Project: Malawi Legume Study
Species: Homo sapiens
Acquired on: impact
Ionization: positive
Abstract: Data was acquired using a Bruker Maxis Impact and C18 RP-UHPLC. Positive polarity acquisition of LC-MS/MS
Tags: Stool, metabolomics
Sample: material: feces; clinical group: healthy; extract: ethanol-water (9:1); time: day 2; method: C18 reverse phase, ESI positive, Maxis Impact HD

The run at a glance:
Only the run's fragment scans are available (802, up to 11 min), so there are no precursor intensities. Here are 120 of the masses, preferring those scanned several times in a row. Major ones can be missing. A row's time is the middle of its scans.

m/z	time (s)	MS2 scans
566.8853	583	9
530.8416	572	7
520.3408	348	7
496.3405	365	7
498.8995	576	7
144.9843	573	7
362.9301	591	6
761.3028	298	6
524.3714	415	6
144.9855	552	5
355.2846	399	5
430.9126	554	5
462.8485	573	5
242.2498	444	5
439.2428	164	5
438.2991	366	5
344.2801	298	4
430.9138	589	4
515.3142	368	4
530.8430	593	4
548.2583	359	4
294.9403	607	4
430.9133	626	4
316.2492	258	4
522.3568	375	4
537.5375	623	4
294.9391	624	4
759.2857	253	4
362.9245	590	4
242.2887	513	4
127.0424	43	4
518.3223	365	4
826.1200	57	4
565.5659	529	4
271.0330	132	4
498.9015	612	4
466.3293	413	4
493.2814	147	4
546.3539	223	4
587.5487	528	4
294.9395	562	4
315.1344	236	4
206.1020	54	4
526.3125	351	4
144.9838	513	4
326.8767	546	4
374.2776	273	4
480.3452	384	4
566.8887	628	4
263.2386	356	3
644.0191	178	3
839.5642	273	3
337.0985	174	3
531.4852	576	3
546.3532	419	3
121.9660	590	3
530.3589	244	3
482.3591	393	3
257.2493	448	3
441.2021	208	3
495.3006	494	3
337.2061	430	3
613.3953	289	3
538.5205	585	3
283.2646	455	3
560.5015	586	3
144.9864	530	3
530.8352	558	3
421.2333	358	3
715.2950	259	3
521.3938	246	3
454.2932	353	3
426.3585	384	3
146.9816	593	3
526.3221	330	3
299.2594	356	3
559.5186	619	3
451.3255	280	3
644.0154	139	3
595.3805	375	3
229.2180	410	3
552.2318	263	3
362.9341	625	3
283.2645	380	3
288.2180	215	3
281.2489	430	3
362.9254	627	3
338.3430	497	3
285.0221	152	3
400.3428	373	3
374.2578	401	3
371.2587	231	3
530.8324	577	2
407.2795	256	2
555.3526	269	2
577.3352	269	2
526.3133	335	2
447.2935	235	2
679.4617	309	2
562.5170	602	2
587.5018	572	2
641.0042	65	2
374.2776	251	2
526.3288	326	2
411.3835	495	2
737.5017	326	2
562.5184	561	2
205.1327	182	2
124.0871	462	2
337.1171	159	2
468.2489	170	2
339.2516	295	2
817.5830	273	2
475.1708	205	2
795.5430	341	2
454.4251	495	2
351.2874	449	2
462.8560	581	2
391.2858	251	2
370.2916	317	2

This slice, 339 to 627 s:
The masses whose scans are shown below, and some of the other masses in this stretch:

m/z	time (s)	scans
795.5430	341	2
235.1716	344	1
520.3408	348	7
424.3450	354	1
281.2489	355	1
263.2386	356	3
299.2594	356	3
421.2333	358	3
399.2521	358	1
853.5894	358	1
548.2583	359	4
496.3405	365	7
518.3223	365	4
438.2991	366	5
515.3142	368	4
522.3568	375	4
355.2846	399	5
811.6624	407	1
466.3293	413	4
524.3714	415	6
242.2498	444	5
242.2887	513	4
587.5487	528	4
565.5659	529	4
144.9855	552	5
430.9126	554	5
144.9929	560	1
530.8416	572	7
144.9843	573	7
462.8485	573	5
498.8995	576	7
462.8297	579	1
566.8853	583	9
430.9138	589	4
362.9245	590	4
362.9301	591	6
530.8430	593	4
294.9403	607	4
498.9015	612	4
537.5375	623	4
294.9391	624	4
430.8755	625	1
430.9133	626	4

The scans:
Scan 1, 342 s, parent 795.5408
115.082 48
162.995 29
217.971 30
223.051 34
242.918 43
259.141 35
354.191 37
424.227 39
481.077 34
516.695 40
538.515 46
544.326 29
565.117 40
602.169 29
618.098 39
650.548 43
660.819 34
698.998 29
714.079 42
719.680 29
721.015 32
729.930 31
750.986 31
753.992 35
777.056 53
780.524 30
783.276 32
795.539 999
Ion formula C39H80NaO14+; adduct and structure open. This ion alone may not settle the call.

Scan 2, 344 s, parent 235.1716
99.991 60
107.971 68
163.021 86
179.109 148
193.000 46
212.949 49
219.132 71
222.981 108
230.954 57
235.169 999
Tentative composition C15H23O2+. This scan alone may not settle the call.

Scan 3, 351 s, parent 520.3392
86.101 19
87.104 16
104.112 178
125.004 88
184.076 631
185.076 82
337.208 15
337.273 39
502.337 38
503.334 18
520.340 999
A weak lead: LPC 18:2, C26H50NO7P, [M+H]+. This scan alone may not settle the call. Confidence 0.54.
Peak assignments:
  184.076 C12H10NO+
  337.273 C21H37O3+
  520.340 C26H51NO7P+ (precursor)

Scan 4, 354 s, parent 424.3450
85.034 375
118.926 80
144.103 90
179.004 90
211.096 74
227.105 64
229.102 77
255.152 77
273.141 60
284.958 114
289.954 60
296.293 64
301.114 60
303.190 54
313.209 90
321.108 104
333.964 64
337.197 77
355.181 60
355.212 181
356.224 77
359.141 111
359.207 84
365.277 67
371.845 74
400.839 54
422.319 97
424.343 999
Tentative composition C25H46NO4+. This scan alone may not settle the call.

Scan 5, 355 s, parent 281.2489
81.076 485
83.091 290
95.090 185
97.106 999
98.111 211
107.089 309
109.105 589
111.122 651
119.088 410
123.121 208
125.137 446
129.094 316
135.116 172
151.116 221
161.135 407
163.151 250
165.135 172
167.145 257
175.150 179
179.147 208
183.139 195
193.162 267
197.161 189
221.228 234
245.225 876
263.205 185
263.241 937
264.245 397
Ion formula C18H33O2+; adduct and structure open. This scan alone may not settle the call. Much of the strong signal is not assigned to this ion.

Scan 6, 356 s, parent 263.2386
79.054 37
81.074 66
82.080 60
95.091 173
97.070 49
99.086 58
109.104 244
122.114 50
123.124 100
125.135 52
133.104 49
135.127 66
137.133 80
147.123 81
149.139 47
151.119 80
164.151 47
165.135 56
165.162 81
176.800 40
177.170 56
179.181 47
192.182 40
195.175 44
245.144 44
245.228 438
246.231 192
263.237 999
Tentative composition C18H31O+.

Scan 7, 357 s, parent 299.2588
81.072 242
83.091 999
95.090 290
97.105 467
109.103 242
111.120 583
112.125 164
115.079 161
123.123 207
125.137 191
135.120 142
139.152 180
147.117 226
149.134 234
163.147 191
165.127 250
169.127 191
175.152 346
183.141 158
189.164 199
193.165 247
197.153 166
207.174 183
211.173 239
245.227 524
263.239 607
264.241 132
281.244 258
Ion formula C18H35O3+; adduct and structure open. Much of the strong signal is not assigned to this ion.

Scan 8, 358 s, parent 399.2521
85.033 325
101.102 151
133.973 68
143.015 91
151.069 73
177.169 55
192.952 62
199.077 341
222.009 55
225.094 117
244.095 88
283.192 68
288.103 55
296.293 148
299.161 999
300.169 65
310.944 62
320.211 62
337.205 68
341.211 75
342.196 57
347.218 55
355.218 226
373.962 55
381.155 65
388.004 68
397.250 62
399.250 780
C18H40O7P+; most likely C18H39O7P as [M+H]+. No structure assigned.

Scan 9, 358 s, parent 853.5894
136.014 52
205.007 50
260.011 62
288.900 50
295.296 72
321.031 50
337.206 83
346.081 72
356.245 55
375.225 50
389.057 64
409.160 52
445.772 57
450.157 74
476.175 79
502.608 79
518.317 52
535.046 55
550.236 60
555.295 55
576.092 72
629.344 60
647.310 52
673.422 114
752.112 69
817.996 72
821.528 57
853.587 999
Tentative composition C42H86NaO15+. This ion alone may not settle the call.

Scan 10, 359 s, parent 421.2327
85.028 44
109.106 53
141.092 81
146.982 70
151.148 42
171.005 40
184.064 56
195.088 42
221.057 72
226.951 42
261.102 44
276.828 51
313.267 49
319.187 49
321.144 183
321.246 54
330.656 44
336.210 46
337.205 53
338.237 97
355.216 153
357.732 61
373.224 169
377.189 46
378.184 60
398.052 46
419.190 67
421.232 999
Appears at about the same time as scan 8, and the two masses fit one molecule, C18H39O7P, as [M+H]+ there and [M+Na]+ here. [M+Na]+ of C18H39O7P; best candidate, uncertain: Tri(butoxyethyl)phosphate, CCCCOCCOP(=O)(OCCOCCCC)OCCOCCCC.

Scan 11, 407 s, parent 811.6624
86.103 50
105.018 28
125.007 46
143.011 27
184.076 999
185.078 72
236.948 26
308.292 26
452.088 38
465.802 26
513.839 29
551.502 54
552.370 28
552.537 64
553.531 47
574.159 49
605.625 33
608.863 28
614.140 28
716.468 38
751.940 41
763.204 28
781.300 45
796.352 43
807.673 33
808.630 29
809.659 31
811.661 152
C47H92N2O6P+; most likely C47H91N2O6P as [M+H]+. No structure assigned. This scan alone may not settle the call. Confidence 0.71.
Peak assignments:
  184.076 C12H10NO+
  552.537 C35H70NO3+

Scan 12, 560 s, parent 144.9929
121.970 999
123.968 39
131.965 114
Likely inorganic or metal-containing ion. Confidence 0.80.

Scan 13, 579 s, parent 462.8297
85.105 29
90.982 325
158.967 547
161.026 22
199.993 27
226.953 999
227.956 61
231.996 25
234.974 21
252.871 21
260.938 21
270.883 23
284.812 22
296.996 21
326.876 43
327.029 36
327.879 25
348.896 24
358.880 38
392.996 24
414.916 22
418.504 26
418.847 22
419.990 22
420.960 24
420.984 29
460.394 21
Likely inorganic or metal-containing ion. Confidence 0.80.

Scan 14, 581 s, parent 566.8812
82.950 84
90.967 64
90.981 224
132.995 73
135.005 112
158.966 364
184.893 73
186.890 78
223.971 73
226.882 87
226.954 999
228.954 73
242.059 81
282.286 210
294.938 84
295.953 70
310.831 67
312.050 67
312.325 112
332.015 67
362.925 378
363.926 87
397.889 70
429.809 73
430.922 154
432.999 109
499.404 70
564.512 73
Likely inorganic or metal-containing ion. This scan alone may not settle the call. Confidence 0.72.

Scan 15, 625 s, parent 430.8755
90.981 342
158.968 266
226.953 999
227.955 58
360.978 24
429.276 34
Likely inorganic or metal-containing ion. Confidence 0.80.

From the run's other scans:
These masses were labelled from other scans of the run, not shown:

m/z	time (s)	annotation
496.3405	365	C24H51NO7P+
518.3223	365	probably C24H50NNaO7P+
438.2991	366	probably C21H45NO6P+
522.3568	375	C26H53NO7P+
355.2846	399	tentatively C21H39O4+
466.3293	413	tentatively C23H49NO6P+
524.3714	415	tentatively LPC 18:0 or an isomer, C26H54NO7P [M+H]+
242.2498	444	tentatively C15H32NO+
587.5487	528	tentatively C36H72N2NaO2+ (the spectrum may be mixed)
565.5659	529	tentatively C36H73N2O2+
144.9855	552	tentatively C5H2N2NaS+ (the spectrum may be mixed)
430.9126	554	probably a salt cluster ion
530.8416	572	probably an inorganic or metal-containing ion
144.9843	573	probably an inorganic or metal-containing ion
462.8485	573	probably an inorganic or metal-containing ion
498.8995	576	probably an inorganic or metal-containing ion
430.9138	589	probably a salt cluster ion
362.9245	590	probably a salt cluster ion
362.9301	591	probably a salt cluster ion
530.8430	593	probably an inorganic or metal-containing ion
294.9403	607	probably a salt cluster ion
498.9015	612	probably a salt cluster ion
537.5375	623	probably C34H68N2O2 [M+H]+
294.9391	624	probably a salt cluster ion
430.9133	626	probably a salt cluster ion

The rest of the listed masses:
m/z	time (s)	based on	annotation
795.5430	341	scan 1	probably C39H80NaO14+
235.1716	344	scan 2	tentatively C15H23O2+
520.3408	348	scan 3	tentatively LPC 18:2, C26H50NO7P [M+H]+
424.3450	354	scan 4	tentatively C25H46NO4+
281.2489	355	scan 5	probably C18H33O2+ (the spectrum may be mixed)
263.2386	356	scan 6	tentatively C18H31O+
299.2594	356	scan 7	probably C18H35O3+ (the spectrum may be mixed)
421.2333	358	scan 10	tentatively Tri(butoxyethyl)phosphate, C18H39O7P [M+Na]+, usually a lab contaminant
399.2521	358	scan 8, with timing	probably [M+H]+ of the molecule that gives 421.2333 (tentatively Tri(butoxyethyl)phosphate), usually a lab contaminant
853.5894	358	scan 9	tentatively C42H86NaO15+
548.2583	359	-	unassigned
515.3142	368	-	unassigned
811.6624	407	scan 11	probably C47H91N2O6P [M+H]+
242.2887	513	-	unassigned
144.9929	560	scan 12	probably an inorganic or metal-containing ion
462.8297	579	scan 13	probably an inorganic or metal-containing ion
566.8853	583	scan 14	probably an inorganic or metal-containing ion
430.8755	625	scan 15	probably an inorganic or metal-containing ion

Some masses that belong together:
- At 358 s, 2 masses probably come from one molecule, tentatively Tri(butoxyethyl)phosphate (C18H39O7P), usually a lab contaminant: 421.2333 [M+Na]+ and 399.2521 [M+H]+.